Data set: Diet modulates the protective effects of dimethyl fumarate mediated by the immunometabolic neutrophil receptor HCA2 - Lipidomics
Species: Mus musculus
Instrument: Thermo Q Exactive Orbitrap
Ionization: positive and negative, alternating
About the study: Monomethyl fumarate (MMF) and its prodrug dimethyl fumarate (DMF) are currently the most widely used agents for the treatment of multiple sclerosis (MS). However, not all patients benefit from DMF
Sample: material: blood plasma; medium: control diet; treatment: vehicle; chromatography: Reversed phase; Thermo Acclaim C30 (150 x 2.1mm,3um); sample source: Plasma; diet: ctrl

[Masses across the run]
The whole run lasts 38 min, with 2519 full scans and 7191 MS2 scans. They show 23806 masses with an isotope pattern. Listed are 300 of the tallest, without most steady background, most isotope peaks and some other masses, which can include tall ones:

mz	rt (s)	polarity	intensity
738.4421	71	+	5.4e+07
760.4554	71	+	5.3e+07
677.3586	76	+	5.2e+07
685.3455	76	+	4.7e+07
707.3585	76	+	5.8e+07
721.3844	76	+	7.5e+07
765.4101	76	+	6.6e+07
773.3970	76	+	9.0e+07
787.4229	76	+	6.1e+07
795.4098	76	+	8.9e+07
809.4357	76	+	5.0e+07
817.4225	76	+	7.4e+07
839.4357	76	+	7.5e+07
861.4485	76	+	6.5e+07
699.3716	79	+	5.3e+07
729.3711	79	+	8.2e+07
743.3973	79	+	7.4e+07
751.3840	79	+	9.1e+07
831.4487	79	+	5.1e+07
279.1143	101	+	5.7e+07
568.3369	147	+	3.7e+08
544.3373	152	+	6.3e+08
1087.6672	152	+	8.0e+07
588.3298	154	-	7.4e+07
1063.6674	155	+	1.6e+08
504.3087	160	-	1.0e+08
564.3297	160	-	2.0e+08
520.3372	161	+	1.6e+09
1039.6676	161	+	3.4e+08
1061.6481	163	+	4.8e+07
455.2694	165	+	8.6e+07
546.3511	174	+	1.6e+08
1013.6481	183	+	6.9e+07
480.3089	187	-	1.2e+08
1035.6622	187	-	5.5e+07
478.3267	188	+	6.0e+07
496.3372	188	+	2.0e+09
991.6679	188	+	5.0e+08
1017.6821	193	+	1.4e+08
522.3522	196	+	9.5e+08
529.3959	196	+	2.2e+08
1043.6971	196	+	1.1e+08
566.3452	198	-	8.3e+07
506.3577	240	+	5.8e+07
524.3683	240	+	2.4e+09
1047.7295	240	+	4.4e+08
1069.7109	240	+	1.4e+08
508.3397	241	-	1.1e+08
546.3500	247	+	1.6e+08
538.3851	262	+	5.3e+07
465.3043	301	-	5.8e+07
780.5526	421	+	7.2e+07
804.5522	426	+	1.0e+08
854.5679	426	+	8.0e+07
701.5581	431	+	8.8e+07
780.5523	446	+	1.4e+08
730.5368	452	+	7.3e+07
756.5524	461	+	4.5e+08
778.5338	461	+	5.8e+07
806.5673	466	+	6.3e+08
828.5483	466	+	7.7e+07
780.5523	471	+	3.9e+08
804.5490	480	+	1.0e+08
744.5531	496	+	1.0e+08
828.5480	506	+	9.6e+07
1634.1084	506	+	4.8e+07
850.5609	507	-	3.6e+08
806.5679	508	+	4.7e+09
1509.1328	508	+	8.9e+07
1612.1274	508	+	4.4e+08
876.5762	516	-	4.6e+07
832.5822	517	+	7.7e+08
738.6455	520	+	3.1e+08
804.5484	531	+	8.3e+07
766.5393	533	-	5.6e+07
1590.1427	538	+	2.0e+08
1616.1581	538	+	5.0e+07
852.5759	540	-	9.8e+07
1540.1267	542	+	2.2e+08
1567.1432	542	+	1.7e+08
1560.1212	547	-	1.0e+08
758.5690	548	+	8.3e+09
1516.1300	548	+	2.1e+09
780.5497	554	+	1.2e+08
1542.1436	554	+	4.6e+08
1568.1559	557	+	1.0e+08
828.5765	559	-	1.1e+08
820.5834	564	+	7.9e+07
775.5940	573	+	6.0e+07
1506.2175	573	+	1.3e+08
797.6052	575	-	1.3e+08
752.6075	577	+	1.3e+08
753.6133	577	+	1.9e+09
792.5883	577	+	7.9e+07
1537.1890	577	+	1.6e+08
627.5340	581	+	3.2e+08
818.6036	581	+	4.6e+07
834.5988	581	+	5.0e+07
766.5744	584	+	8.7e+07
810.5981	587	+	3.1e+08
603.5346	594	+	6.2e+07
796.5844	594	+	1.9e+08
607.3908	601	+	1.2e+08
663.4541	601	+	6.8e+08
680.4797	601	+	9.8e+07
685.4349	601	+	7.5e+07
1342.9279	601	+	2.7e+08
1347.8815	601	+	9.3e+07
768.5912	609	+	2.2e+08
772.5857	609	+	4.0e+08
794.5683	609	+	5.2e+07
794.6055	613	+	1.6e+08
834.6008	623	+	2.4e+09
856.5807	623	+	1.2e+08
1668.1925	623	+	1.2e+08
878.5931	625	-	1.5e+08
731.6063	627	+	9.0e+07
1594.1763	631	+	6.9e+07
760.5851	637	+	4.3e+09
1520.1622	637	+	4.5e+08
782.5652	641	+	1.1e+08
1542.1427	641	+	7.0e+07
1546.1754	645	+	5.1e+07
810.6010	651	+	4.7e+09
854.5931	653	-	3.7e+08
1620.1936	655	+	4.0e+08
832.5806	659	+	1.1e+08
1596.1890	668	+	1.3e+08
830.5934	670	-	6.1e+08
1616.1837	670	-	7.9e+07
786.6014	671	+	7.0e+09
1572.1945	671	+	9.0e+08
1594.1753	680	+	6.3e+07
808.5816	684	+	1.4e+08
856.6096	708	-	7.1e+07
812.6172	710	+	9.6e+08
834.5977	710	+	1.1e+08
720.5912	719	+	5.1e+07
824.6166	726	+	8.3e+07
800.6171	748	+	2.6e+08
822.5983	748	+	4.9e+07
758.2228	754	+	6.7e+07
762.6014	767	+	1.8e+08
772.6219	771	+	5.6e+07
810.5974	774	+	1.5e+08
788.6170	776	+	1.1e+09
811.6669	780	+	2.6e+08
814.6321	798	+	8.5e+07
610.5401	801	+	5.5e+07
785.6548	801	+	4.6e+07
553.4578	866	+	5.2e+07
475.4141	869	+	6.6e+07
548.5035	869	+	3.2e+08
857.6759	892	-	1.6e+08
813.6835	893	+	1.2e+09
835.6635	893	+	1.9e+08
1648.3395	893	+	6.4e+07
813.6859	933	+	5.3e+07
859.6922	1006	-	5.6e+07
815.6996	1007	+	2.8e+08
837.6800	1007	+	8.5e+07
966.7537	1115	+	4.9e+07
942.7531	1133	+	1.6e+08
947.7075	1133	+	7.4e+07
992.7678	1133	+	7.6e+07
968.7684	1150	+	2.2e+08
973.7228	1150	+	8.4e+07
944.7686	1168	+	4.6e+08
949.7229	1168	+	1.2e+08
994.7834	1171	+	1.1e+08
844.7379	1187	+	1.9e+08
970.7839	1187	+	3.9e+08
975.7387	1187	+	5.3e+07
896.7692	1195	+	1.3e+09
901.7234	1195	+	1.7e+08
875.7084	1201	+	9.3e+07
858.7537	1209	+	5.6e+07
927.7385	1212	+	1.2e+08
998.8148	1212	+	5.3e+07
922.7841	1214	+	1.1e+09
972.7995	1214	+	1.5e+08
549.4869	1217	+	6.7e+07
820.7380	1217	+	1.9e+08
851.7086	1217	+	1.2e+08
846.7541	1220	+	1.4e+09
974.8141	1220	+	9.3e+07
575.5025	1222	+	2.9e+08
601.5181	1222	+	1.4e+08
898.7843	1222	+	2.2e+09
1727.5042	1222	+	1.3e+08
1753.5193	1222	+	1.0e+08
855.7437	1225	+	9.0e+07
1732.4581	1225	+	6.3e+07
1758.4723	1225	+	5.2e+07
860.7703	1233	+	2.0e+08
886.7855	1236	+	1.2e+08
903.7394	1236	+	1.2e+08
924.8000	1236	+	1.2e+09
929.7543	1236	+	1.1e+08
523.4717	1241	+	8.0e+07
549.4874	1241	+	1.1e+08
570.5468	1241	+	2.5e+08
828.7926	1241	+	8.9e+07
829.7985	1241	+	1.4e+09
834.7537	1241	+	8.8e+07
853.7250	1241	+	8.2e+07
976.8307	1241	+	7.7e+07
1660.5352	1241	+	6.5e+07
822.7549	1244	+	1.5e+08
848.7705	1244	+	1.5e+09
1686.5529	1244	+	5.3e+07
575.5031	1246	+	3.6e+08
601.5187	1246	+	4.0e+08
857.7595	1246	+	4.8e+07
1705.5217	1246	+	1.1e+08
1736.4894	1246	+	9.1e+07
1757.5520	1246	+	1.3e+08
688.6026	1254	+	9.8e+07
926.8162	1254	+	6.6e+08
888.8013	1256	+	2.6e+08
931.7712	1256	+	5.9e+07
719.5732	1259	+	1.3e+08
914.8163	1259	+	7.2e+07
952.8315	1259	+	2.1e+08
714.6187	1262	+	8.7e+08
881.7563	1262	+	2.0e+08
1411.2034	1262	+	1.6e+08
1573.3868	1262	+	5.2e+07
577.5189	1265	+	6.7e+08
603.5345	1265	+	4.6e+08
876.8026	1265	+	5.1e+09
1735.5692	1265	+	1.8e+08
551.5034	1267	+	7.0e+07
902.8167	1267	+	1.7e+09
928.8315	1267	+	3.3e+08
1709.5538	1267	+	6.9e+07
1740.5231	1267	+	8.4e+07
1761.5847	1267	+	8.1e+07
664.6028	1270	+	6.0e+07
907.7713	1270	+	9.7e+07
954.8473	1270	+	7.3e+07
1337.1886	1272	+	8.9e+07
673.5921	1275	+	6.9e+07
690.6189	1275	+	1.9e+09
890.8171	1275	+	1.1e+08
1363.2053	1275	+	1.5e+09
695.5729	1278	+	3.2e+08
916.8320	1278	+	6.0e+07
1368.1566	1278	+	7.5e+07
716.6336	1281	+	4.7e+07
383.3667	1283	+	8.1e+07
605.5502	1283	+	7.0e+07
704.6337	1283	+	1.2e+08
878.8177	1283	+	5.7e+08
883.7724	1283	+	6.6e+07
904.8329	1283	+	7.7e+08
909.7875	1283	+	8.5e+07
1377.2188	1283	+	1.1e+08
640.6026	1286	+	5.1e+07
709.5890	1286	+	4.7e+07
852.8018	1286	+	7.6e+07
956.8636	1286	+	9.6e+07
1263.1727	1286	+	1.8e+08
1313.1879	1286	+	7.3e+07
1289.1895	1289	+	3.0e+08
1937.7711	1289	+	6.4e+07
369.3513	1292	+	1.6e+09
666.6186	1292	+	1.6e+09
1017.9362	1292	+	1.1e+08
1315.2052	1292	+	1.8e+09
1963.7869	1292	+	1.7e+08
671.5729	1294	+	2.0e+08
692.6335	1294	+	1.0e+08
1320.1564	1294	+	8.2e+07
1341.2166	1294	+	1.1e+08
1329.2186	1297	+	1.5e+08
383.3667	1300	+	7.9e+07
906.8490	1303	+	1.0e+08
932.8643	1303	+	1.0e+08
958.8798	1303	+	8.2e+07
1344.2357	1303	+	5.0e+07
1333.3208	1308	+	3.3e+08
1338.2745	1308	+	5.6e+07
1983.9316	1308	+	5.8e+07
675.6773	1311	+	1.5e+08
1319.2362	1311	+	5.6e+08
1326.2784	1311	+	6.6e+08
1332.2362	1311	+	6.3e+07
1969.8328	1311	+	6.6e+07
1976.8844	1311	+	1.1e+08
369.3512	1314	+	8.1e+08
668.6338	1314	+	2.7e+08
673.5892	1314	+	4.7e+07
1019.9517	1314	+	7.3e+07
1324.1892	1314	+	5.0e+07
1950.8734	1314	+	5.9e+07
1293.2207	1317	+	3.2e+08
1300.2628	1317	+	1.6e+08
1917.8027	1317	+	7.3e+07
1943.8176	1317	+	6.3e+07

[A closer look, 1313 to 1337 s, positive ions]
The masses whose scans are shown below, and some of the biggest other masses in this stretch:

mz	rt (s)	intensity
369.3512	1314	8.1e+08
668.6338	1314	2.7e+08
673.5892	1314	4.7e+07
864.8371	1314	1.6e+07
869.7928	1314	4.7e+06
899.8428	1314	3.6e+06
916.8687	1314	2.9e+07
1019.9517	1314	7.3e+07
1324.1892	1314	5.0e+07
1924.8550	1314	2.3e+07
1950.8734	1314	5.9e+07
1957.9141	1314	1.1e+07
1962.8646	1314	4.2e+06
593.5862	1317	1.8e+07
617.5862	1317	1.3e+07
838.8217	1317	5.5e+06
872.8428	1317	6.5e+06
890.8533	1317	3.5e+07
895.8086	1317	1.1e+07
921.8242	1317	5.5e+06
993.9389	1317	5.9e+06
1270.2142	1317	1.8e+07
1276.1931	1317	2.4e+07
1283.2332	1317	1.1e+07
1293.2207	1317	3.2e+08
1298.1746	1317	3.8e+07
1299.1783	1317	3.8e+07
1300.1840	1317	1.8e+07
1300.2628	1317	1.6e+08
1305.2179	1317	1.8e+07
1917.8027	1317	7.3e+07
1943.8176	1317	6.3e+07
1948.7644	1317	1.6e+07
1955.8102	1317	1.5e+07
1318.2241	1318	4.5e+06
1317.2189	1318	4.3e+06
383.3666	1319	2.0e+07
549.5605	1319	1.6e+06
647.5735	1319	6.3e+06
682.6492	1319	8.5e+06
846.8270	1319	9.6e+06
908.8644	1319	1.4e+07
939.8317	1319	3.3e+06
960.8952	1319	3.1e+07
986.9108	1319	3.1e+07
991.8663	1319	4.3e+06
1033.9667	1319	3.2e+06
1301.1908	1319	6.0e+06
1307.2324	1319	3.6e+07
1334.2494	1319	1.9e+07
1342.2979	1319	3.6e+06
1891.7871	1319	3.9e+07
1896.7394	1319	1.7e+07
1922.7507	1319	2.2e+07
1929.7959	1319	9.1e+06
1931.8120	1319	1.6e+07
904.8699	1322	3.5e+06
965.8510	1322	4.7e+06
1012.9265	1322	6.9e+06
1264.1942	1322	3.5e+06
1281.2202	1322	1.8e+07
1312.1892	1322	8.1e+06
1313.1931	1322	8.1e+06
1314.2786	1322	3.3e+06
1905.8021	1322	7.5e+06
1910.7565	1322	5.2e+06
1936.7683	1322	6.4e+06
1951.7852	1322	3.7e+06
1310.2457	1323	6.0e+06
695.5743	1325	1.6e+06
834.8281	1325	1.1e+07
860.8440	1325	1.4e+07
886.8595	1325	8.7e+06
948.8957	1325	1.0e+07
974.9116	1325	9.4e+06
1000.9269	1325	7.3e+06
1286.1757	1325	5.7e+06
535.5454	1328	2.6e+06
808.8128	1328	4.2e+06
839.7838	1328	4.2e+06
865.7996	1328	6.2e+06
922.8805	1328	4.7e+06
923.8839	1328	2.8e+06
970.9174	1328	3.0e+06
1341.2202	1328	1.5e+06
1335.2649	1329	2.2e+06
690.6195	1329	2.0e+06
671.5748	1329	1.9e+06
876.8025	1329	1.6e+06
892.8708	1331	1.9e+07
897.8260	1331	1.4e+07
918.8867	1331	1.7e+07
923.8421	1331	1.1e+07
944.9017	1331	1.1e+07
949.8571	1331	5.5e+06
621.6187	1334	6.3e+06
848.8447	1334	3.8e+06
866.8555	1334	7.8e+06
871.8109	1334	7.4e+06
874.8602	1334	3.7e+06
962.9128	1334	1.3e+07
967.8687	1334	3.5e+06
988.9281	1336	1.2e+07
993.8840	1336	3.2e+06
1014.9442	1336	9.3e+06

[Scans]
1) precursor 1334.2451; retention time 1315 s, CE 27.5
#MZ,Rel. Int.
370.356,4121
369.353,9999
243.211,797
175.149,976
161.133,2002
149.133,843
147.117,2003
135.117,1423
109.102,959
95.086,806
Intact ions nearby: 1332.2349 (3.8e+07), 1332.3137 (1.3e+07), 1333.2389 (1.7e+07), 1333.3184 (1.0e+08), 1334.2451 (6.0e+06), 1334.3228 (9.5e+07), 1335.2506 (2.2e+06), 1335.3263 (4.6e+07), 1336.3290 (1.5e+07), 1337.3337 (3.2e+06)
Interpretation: Fragments with one fitting formula: 161.133 C12H17+, 149.133 C11H17+, 147.117 C11H15+, 135.117 C10H15+, 109.102 C8H13+, 95.086 C7H11+. The spectrum may be mixed.

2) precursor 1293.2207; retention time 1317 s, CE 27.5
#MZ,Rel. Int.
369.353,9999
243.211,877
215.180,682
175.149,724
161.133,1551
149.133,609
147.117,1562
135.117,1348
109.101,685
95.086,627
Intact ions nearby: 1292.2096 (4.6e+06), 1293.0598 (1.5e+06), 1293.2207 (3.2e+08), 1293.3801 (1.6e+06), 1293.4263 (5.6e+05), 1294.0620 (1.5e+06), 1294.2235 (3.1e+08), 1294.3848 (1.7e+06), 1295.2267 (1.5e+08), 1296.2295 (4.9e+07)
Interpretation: Fragments with one fitting formula: 161.133 C12H17+, 149.133 C11H17+, 147.117 C11H15+, 135.117 C10H15+, 109.101 C8H13+, 95.086 C7H11+.

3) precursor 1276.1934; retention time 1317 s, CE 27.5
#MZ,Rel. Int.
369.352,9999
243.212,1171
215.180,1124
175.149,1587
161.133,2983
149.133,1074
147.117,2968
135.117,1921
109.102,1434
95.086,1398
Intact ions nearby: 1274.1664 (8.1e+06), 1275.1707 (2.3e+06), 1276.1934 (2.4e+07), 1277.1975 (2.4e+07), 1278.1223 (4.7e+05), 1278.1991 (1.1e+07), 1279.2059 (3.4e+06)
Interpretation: Fragments with one fitting formula: 161.133 C12H17+, 149.133 C11H17+, 147.117 C11H15+, 135.117 C10H15+, 109.102 C8H13+, 95.086 C7H11+.

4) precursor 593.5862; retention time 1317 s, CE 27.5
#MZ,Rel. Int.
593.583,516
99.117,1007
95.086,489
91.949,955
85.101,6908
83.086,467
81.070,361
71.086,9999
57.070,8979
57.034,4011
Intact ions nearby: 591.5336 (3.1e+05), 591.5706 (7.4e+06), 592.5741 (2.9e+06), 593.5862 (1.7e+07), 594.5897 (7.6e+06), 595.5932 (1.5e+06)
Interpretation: Tentative formulas, best first: C39H77O3+, score 0.80. If right, neutral C39H76O3, [M+H]+. Assuming C39H77O3+: assigned ions: 99.117 C7H15+, 95.086 C7H11+, 85.101 C6H13+, 83.086 C6H11+, 71.086 C5H11+, 57.070 C4H9+, 57.034 C3H5O+.

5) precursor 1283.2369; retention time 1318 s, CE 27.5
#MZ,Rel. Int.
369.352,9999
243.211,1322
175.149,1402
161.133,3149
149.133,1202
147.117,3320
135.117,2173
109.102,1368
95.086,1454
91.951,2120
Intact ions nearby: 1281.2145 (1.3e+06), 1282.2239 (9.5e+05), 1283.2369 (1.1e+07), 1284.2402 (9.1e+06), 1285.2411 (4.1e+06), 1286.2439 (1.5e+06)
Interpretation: Fragments with one fitting formula: 161.133 C12H17+, 149.133 C11H17+, 147.117 C11H15+, 135.117 C10H15+, 109.102 C8H13+, 95.086 C7H11+.

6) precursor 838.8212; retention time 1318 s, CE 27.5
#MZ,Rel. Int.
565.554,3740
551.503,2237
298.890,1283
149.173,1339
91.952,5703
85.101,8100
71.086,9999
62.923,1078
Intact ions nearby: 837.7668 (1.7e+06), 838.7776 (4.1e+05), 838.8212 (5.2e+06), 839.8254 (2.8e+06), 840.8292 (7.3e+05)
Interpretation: Ion formula probably C53H108NO5+.
Assigned peaks: 565.554 C37H73O3+; 85.101 C6H13+; 71.086 C5H11+

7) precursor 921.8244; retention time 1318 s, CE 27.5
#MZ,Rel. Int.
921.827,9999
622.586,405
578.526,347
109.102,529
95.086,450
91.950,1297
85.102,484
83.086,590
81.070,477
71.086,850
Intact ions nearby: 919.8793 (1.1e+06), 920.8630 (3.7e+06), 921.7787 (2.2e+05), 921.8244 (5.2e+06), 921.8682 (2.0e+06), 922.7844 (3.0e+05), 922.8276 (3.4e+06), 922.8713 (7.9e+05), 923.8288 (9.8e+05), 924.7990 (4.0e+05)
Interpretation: Ion formula probably C59H110NaO5+. Another ion of the same compound would help confirm this. (p = 0.77).
Assigned peaks: 921.827 precursor; 109.102 C8H13+; 95.086 C7H11+; 85.102 C6H13+; 83.086 C6H11+; 81.070 C6H9+; 71.086 C5H11+

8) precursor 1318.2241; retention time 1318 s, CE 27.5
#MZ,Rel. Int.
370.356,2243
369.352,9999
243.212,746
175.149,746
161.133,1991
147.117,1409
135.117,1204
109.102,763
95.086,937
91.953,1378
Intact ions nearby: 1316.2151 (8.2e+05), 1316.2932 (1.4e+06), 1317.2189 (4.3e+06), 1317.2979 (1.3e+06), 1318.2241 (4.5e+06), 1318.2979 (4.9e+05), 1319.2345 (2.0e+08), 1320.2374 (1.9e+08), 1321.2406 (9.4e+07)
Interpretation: Fragments with one fitting formula: 161.133 C12H17+, 147.117 C11H15+, 135.117 C10H15+, 109.102 C8H13+, 95.086 C7H11+.

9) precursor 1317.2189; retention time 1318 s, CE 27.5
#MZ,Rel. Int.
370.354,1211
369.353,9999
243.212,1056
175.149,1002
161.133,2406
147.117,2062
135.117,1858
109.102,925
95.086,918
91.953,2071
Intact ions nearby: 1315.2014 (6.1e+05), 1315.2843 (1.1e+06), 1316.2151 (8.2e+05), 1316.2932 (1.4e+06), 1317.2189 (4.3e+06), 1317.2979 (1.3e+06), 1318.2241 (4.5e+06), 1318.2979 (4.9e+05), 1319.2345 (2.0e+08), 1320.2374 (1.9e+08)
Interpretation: Fragments with one fitting formula: 161.133 C12H17+, 147.117 C11H15+, 135.117 C10H15+, 109.102 C8H13+, 95.086 C7H11+.

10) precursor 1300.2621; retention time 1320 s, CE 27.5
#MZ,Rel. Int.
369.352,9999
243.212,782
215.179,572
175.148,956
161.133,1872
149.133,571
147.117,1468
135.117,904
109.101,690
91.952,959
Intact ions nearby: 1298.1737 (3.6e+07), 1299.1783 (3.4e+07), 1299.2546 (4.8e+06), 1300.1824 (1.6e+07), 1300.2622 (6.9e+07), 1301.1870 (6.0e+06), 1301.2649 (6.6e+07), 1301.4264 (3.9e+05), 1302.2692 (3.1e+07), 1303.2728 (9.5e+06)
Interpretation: Fragments with one fitting formula: 161.133 C12H17+, 149.133 C11H17+, 147.117 C11H15+, 135.117 C10H15+, 109.101 C8H13+.

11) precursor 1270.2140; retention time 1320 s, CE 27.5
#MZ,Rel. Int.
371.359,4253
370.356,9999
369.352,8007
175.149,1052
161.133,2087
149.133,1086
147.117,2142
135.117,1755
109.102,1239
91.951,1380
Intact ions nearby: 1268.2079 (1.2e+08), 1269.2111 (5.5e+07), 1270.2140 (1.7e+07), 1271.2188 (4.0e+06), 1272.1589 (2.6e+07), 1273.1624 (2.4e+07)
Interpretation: Fragments with one fitting formula: 161.133 C12H17+, 149.133 C11H17+, 147.117 C11H15+, 135.117 C10H15+, 109.102 C8H13+.

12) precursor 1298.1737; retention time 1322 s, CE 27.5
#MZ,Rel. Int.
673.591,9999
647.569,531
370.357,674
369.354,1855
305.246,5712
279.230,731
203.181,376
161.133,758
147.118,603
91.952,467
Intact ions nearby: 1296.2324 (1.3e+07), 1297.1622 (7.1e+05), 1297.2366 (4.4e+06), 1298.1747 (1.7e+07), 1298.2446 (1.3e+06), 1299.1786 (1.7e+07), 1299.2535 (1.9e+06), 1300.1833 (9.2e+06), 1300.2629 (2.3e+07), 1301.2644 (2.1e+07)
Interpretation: The ion is C90H153O4+. Another ion of the same compound would help confirm this. Much of the strong signal is not assigned to this ion.

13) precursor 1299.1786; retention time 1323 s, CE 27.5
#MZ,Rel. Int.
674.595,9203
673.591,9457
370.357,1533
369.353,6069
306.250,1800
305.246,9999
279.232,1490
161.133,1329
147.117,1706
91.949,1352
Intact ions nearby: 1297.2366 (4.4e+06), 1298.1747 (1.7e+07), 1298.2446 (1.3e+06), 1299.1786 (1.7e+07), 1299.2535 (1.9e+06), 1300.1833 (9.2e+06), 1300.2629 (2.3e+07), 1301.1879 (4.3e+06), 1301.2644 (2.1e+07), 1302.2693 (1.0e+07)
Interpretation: Fragments with one fitting formula: 161.133 C12H17+, 147.117 C11H15+.

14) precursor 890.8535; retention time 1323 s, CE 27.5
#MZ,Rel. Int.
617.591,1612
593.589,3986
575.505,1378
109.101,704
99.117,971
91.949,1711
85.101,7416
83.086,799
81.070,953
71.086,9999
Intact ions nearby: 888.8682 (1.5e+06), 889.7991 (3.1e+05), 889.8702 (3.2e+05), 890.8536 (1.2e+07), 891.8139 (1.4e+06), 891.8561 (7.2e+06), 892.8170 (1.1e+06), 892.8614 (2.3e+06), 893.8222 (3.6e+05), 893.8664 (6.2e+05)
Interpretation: Likely formula C57H108O5 ([M+NH4]+, ion C57H112NO5+). (p = 0.83).
Assigned peaks: 617.591 C41H77O3+; 593.589 C39H77O3+; 109.101 C8H13+; 99.117 C7H15+; 85.101 C6H13+; 83.086 C6H11+; 81.070 C6H9+; 71.086 C5H11+

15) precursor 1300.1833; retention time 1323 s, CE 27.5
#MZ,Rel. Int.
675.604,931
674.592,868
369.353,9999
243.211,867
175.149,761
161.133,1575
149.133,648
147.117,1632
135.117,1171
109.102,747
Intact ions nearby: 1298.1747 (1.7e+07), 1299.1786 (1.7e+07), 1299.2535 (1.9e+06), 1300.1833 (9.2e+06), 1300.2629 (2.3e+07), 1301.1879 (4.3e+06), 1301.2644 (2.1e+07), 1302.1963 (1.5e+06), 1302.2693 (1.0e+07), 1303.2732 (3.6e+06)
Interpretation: Likely CCCCCCCCCCCCCCCCC(=O)OC1CCC2(C)C(=CCC3C2CCC2(C)C(C(C)CCCC(C)C)CCC32)C1 or a close isomer (C44H78O2, [2M+Na]+). Another ion of the same compound would help confirm this. (p = 0.74) The spectrum may be mixed.
Assigned peaks: 243.211 C18H27+; 175.149 C13H19+; 161.133 C12H17+; 149.133 C11H17+; 147.117 C11H15+; 135.117 C10H15+; 109.102 C8H13+

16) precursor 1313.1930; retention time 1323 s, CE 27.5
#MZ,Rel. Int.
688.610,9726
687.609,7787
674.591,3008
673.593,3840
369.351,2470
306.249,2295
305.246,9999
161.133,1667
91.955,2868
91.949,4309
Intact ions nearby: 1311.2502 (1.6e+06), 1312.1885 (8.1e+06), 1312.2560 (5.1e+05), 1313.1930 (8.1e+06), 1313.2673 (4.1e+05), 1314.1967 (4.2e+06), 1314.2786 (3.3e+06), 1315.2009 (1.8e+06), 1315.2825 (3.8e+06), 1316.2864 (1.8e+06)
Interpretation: Fragments with one fitting formula: 161.133 C12H17+.

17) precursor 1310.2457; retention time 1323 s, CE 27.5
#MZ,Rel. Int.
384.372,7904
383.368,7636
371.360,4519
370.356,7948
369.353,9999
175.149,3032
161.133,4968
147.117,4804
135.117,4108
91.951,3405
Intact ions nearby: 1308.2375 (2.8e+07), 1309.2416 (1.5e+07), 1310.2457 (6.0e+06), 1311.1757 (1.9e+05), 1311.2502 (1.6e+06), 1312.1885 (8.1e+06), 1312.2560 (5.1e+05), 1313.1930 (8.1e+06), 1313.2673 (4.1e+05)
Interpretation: Fragments with one fitting formula: 161.133 C12H17+, 147.117 C11H15+, 135.117 C10H15+.

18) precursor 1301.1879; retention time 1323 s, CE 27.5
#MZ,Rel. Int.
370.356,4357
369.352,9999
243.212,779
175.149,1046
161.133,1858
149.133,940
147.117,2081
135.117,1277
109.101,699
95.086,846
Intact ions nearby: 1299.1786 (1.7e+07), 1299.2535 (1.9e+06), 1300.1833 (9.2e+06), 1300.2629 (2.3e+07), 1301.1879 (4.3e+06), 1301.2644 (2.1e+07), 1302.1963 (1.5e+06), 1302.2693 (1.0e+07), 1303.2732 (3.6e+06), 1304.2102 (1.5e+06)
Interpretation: Fragments with one fitting formula: 161.133 C12H17+, 149.133 C11H17+, 147.117 C11H15+, 135.117 C10H15+, 109.101 C8H13+, 95.086 C7H11+. The spectrum may be mixed.

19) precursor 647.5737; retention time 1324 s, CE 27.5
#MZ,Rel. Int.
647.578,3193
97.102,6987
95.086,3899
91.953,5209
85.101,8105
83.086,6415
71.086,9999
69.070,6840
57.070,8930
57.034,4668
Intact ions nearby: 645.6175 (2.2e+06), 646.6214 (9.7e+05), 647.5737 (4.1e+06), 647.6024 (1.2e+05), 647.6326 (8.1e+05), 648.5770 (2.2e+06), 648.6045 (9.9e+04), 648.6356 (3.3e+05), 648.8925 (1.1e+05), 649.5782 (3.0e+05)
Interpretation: [M+Na]+ of C43H76O2; a weak lead is Cholesteryl palmitate, CCCCCCCCCCCCCCCC(=O)OC1CCC2(C)C(=CCC3C2CCC2(C)C(C(C)CCCC(C)C)CCC32)C1 or something close to it. (p = 0.61).
Assigned peaks: 647.578 precursor; 97.102 C7H13+; 95.086 C7H11+; 85.101 C6H13+; 83.086 C6H11+; 71.086 C5H11+; 69.070 C5H9+; 57.070 C4H9+; 57.034 C3H5O+
Structure candidates for C43H76O2 [M+Na]+, most likely first: 44% Cholesteryl palmitate, CCCCCCCCCCCCCCCC(=O)OC1CCC2(C)C(=CCC3C2CCC2(C)C(C(C)CCCC(C)C)CCC32)C1; 14% CCCCCCCCCCCCCCCC(=O)OC=C(C)CCCC(C)C1CCC2C3CCC4CCCCC4(C)C3CCC12C; 42% something else

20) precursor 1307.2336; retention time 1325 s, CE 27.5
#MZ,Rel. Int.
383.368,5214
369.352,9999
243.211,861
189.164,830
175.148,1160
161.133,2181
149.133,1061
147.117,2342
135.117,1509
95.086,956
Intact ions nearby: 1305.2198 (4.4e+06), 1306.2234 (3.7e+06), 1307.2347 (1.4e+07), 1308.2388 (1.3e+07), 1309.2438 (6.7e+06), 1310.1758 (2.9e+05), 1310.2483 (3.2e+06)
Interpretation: Fragments with one fitting formula: 161.133 C12H17+, 149.133 C11H17+, 147.117 C11H15+, 135.117 C10H15+, 95.086 C7H11+.

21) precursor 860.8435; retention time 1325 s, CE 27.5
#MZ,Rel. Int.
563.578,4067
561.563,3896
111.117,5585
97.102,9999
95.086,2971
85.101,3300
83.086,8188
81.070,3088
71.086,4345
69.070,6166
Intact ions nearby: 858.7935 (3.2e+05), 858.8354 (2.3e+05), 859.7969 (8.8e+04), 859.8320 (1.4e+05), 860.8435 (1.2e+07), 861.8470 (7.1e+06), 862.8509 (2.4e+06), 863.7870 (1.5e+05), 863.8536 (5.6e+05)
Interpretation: Fragments with one fitting formula: 111.117 C8H15+, 97.102 C7H13+, 95.086 C7H11+, 85.101 C6H13+, 83.086 C6H11+, 81.070 C6H9+, 71.086 C5H11+, 69.070 C5H9+.

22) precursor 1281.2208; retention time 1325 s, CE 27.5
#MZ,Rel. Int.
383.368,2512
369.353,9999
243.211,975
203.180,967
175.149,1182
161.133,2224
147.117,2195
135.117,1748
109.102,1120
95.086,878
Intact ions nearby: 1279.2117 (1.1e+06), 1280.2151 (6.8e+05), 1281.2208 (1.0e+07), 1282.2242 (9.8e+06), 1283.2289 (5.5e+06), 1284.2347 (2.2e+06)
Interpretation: Fragments with one fitting formula: 161.133 C12H17+, 147.117 C11H15+, 135.117 C10H15+, 109.102 C8H13+, 95.086 C7H11+.

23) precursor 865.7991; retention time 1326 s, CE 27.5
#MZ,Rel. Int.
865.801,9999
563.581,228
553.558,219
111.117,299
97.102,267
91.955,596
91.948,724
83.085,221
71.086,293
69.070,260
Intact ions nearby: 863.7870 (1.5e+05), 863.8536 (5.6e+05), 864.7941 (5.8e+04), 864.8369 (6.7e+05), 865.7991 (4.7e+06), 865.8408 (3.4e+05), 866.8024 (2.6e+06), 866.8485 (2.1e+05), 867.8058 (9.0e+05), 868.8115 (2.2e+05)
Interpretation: Ion formula probably C53H105N2O6+. Another ion of the same compound would help confirm this.

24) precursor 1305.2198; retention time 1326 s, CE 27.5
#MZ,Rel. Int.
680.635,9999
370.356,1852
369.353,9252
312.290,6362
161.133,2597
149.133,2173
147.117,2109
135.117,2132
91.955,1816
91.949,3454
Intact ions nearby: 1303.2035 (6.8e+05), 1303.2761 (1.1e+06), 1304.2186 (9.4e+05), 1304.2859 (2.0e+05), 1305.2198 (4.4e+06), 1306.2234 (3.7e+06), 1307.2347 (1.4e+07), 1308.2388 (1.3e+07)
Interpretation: Fragments with one fitting formula: 161.133 C12H17+, 149.133 C11H17+, 147.117 C11H15+, 135.117 C10H15+.

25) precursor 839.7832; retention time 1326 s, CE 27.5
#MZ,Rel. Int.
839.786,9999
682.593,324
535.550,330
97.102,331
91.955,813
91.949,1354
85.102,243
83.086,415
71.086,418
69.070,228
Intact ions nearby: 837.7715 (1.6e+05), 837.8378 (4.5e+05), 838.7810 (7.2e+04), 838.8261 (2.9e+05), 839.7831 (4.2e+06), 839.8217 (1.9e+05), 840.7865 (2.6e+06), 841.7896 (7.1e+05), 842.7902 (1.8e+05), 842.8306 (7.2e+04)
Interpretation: Fragments with one fitting formula: 97.102 C7H13+, 85.102 C6H13+, 83.086 C6H11+, 71.086 C5H11+, 69.070 C5H9+.

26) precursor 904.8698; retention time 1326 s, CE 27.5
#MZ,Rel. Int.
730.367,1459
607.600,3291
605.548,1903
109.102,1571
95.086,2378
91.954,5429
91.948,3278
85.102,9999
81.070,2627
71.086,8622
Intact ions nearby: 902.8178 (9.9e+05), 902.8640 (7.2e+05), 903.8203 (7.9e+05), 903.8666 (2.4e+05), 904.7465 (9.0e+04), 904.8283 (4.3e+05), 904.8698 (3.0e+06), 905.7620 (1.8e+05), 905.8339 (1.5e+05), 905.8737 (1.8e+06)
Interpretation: Ion formula probably C58H114NO5+. (p = 0.50).
Assigned peaks: 607.600 C40H79O3+; 605.548 C39H73O4+; 109.102 C8H13+; 95.086 C7H11+; 85.102 C6H13+; 81.070 C6H9+; 71.086 C5H11+

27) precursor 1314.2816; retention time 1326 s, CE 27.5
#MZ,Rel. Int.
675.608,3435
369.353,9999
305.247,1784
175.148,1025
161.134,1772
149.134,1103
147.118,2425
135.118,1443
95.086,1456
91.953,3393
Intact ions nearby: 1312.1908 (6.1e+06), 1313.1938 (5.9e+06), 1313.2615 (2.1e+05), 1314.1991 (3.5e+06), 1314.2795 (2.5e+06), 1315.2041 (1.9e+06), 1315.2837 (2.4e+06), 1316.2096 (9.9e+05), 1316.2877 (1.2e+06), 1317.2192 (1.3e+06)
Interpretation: Fragments with one fitting formula: 161.134 C12H17+, 149.134 C11H17+, 147.118 C11H15+, 135.118 C10H15+, 95.086 C7H11+. The spectrum may be mixed.

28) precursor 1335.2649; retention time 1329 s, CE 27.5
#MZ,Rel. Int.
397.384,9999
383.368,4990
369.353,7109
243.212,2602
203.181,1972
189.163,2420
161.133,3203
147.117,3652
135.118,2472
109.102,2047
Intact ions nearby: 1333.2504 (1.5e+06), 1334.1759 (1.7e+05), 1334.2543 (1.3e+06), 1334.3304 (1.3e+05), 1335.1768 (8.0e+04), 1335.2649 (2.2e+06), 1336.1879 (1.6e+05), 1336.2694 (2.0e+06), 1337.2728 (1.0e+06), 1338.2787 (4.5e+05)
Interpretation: Fragments with one fitting formula: 161.133 C12H17+, 147.117 C11H15+, 135.118 C10H15+, 109.102 C8H13+.

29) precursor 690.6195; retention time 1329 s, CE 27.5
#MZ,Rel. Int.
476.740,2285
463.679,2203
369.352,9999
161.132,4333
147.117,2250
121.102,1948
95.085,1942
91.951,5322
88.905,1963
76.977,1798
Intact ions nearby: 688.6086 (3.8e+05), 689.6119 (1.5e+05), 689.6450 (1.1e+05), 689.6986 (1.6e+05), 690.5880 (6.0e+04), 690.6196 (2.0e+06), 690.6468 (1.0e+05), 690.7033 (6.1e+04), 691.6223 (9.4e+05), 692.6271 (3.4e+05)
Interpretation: Likely the lipid CE 20:4 (C47H76O2, [M+NH4]+). (p = 0.86).
Assigned peaks: 369.352 C27H45+; 161.132 C12H17+; 147.117 C11H15+; 121.102 C9H13+; 95.085 C7H11+

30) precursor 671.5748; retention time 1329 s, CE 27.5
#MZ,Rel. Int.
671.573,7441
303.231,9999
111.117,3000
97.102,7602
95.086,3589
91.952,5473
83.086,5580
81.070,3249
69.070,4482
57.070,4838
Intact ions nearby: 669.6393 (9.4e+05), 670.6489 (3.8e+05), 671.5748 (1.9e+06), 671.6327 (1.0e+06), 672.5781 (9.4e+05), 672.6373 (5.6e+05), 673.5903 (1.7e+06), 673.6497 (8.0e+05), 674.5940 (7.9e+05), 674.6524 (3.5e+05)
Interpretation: A weak lead: CE 18:2, C45H76O2, [M+Na]+. (p = 0.55).
Assigned peaks: 671.573 precursor; 111.117 C8H15+; 97.102 C7H13+; 95.086 C7H11+; 83.086 C6H11+; 81.070 C6H9+; 69.070 C5H9+; 57.070 C4H9+

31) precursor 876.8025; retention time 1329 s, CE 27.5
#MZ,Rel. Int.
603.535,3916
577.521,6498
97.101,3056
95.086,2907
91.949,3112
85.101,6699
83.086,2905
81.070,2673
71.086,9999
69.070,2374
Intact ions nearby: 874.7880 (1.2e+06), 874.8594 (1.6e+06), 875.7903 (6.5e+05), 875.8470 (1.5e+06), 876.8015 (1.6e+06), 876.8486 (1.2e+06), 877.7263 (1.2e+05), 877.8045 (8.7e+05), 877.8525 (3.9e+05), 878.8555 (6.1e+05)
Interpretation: [M+NH4]+ of TG 52:2, C55H102O6 (rule-based lipid annotation). Sum composition; the individual chains are not resolved.
Assigned peaks: 603.535 C39H71O4+; 577.521 C37H69O4+; 97.101 C7H13+; 95.086 C7H11+; 85.101 C6H13+; 83.086 C6H11+; 81.070 C6H9+; 71.086 C5H11+; 69.070 C5H9+

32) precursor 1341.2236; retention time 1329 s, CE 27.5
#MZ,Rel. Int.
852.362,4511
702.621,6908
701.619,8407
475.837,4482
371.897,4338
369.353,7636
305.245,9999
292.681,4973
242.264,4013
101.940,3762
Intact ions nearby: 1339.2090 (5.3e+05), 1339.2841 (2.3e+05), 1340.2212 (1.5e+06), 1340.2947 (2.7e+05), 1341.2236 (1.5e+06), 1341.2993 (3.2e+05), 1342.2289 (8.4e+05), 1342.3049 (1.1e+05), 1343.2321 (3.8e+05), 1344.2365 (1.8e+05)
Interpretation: Ion formula probably C90H159NNaO4+. Another ion of the same compound would help confirm this. Much of the strong signal is not assigned to this ion.

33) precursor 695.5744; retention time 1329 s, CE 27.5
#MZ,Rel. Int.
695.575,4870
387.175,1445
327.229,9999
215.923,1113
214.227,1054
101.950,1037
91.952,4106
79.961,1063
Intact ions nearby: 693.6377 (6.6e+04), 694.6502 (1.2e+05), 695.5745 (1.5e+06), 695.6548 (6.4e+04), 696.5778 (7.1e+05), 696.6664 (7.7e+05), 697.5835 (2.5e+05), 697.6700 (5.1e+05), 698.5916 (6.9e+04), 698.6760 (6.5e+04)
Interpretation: Likely the lipid CE 20:4 (C47H76O2, [M+Na]+). This scan alone may not settle the call. (p = 0.75).
Assigned peaks: 695.575 precursor; 327.229 C20H32NaO2+

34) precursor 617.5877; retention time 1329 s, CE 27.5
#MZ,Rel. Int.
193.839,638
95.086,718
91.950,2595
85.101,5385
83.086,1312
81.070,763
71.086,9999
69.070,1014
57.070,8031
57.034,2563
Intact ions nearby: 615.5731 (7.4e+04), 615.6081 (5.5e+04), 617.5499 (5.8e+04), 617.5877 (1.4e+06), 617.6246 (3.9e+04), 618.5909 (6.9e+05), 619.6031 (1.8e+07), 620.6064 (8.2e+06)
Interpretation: Tentative formulas, best first: C41H77O3+, score 0.73. Assuming C41H77O3+: assigned product ions: 95.086 C7H11+, 85.101 C6H13+, 83.086 C6H11+, 81.070 C6H9+, 71.086 C5H11+, 69.070 C5H9+, 57.070 C4H9+, 57.034 C3H5O+.

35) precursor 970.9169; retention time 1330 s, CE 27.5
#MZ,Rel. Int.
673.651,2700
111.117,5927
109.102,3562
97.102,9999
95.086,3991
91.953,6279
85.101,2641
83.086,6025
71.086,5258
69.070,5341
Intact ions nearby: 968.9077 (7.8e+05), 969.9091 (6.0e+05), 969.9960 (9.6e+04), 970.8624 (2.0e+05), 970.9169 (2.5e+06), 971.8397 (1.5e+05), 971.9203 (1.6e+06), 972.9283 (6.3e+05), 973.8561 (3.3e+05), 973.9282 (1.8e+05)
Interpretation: Likely formula C63H116O5 ([M+NH4]+, ion C63H120NO5+). (p = 0.79).
Assigned peaks: 673.651 C45H85O3+; 111.117 C8H15+; 109.102 C8H13+; 97.102 C7H13+; 95.086 C7H11+; 85.101 C6H13+; 83.086 C6H11+; 71.086 C5H11+; 69.070 C5H9+

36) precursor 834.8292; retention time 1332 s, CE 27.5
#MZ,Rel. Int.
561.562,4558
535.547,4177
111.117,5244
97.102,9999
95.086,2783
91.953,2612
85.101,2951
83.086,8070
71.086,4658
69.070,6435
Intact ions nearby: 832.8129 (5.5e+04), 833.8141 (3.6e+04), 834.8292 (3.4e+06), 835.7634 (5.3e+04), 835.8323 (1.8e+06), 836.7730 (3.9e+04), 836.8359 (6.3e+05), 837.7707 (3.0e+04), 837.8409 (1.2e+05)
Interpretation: Fragments with one fitting formula: 111.117 C8H15+, 97.102 C7H13+, 95.086 C7H11+, 85.101 C6H13+, 83.086 C6H11+, 71.086 C5H11+, 69.070 C5H9+.

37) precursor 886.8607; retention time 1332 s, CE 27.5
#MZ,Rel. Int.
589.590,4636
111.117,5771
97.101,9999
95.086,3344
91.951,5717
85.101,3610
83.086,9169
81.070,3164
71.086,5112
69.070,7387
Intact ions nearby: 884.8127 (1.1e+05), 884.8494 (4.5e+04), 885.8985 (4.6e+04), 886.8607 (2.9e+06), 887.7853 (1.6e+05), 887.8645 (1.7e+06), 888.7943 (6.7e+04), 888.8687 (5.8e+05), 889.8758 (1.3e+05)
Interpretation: Fragments with one fitting formula: 111.117 C8H15+, 97.101 C7H13+, 95.086 C7H11+, 85.101 C6H13+, 83.086 C6H11+, 81.070 C6H9+, 71.086 C5H11+, 69.070 C5H9+.

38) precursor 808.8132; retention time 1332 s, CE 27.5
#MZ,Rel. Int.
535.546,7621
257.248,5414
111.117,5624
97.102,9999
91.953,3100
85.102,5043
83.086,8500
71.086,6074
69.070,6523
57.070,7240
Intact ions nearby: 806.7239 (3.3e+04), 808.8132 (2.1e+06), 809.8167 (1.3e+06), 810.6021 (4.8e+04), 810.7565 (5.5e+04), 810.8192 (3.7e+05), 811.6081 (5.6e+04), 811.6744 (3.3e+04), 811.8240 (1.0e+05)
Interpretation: Likely formula C52H102O4 ([M+NH4]+, ion C52H106NO4+). (p = 0.76).
Assigned peaks: 535.546 C36H71O2+; 257.248 C16H33O2+; 111.117 C8H15+; 97.102 C7H13+; 85.102 C6H13+; 83.086 C6H11+; 71.086 C5H11+; 69.070 C5H9+; 57.070 C4H9+
Structure candidates for C52H102O4 [M+NH4]+, most likely first: 27% 2-hexadecanoyloxyicosyl hexadecanoate, CCCCCCCCCCCCCCCCCCC(COC(=O)CCCCCCCCCCCCCCC)OC(=O)CCCCCCCCCCCCCCC; 6% CCCCCCCCC(CCCCCC)C(=O)OCCCCCCCCCC(C)CCCCCCCCCOC(=O)C(CCCCCC)CCCCCCCC; 67% something else

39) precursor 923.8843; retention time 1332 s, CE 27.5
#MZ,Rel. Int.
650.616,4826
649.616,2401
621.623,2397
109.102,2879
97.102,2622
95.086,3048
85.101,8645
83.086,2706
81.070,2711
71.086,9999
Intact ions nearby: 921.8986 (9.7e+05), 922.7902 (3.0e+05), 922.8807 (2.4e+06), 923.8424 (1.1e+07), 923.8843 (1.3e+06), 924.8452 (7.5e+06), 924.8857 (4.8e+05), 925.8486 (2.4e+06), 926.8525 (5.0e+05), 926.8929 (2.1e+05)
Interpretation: Ion formula probably C58H116NO6+. The spectrum may be mixed.

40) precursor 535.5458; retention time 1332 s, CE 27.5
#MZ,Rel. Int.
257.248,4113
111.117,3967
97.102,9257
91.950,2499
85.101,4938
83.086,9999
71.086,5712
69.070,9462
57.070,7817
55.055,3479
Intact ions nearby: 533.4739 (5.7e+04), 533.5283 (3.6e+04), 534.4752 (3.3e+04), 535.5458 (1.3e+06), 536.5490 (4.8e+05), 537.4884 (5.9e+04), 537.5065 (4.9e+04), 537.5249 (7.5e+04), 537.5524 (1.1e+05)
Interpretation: Appears at about the same time as scan 38, whose fragments include this mass, so it may be a piece formed before the scan. From this scan alone: Likely formula C36H70O2 ([M+H]+, ion C36H71O2+). (p = 0.77).
Assigned peaks: 257.248 C16H33O2+; 111.117 C8H15+; 97.102 C7H13+; 85.101 C6H13+; 83.086 C6H11+; 71.086 C5H11+; 69.070 C5H9+; 57.070 C4H9+; 55.055 C4H7+

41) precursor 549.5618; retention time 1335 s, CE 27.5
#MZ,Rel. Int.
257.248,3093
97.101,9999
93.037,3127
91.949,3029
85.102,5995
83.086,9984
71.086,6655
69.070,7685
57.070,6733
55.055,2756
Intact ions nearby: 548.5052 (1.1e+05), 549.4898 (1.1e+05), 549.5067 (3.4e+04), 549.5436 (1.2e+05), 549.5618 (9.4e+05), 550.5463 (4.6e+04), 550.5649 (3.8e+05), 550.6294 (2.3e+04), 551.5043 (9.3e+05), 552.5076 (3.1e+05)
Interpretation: Ion formula probably C37H73O2+. (p = 0.68).
Assigned peaks: 257.248 C16H33O2+; 97.101 C7H13+; 85.102 C6H13+; 83.086 C6H11+; 71.086 C5H11+; 69.070 C5H9+; 57.070 C4H9+; 55.055 C4H7+

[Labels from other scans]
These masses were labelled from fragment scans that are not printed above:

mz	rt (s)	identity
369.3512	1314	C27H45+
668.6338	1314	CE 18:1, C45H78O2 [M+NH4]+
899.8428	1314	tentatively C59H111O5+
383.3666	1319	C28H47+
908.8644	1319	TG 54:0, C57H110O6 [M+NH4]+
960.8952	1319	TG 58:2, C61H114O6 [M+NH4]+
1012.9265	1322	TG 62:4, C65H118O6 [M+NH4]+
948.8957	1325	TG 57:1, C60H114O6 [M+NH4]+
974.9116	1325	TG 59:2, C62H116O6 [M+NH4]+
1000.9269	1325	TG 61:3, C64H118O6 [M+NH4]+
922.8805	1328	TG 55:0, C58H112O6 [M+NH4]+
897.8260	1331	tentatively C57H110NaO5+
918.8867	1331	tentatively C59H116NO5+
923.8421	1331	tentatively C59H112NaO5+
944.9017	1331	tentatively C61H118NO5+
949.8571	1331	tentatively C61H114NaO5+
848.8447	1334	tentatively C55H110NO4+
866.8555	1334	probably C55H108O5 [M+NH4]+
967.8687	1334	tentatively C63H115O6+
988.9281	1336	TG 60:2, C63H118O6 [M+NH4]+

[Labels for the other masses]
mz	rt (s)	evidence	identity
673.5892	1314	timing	probably [M+Na]+ of the molecule that gives 668.6338 (CE 18:1)
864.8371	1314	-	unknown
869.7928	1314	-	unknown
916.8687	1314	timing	probably [M+NH4]+ of the molecule that gives 899.8428 (tentatively C59H110O5)
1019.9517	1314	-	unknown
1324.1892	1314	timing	probably [2M+Na]+ of the molecule that gives 668.6338 (CE 18:1)
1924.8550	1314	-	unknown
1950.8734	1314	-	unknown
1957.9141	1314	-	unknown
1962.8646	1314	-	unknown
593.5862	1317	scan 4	unknown
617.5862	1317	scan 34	unknown
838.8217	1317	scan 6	tentatively C53H108NO5+
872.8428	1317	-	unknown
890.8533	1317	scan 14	probably C57H108O5 [M+NH4]+
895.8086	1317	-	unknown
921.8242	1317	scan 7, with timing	probably [M+Na]+ of the molecule that gives 899.8428 (tentatively C59H110O5)
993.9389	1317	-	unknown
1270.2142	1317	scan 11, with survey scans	probably an isotope peak of 1267.2050
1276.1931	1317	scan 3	unknown
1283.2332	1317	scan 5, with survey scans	probably an isotope peak of 1281.2202
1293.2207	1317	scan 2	unknown
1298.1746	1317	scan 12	probably C90H153O4+ (the spectrum may be mixed)
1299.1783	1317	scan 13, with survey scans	probably an isotope peak of 1298.1746
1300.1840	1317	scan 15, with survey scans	probably an isotope peak of 1298.1746, and not the ion that its scan alone suggests
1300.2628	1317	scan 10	unknown
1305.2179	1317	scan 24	unknown
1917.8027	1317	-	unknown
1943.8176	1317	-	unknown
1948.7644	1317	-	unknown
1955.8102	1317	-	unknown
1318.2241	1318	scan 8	unknown
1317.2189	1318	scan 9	unknown
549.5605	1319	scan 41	tentatively C37H73O2+
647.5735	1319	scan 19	tentatively Cholesteryl palmitate or an isomer, C43H76O2 [M+Na]+
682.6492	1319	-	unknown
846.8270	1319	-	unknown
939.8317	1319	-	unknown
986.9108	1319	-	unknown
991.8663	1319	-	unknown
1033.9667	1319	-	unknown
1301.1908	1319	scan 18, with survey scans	probably an isotope peak of 1298.1746
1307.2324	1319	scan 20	unknown
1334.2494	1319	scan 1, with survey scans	probably an isotope peak of 1333.2465
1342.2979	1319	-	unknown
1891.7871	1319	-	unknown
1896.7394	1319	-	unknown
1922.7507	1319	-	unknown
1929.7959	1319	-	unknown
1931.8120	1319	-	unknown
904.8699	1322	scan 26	tentatively C58H114NO5+
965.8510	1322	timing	probably [M+Na]+ of the molecule that gives 960.8952 (TG 58:2)
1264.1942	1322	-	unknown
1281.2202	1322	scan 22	unknown
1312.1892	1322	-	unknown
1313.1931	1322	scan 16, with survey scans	probably an isotope peak of 1312.1892
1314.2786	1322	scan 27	unknown
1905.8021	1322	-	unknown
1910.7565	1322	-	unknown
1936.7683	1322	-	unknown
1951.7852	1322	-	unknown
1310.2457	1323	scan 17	unknown
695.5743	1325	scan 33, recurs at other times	likely CE 20:4, C47H76O2 [M+Na]+ (perhaps background, or a peak's tail)
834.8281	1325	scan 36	unknown
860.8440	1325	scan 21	unknown
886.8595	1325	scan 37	unknown
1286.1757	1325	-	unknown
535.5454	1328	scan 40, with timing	C36H71O2+, probably an in-source fragment of the molecule that gives 808.8128 (C52H102O4)
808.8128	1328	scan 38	probably C52H102O4 [M+NH4]+
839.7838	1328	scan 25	unknown
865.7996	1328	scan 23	tentatively C53H105N2O6+
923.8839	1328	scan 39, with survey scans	probably an isotope peak of 922.8805
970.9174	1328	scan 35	probably C63H116O5 [M+NH4]+
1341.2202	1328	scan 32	tentatively C90H159NNaO4+ (the spectrum may be mixed)
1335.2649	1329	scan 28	unknown
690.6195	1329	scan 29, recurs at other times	likely CE 20:4, C47H76O2 [M+NH4]+ (perhaps background, or a peak's tail)
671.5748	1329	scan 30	tentatively CE 18:2, C45H76O2 [M+Na]+
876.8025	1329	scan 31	TG 52:2, C55H102O6 [M+NH4]+
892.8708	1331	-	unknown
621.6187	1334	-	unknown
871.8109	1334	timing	probably [M+Na]+ of the molecule that gives 866.8555 (C55H108O5)
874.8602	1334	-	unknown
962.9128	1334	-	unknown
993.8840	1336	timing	probably [M+Na]+ of the molecule that gives 988.9281 (TG 60:2)
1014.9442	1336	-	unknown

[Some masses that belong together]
- At 1314 s, 3 masses probably come from one molecule, CE 18:1 (C45H78O2): 668.6338 [M+NH4]+, 673.5892 [M+Na]+ and 1324.1892 [2M+Na]+.
- At 1314 s, 3 masses probably come from one molecule, C59H110O5: 899.8428 [M+H]+, 921.8242 [M+Na]+ and 916.8687 [M+NH4]+.
- At 1319 s, 2 masses probably come from one molecule, TG 58:2 (C61H114O6): 960.8952 [M+NH4]+ and 965.8510 [M+Na]+.
- At 1328 s, 2 masses probably come from one molecule, C52H102O4: 808.8128 [M+NH4]+ and 535.5454 fragment.
- At 1334 s, 2 masses probably come from one molecule, C55H108O5: 866.8555 [M+NH4]+ and 871.8109 [M+Na]+.
- At 1336 s, 2 masses probably come from one molecule, TG 60:2 (C63H118O6): 988.9281 [M+NH4]+ and 993.8840 [M+Na]+.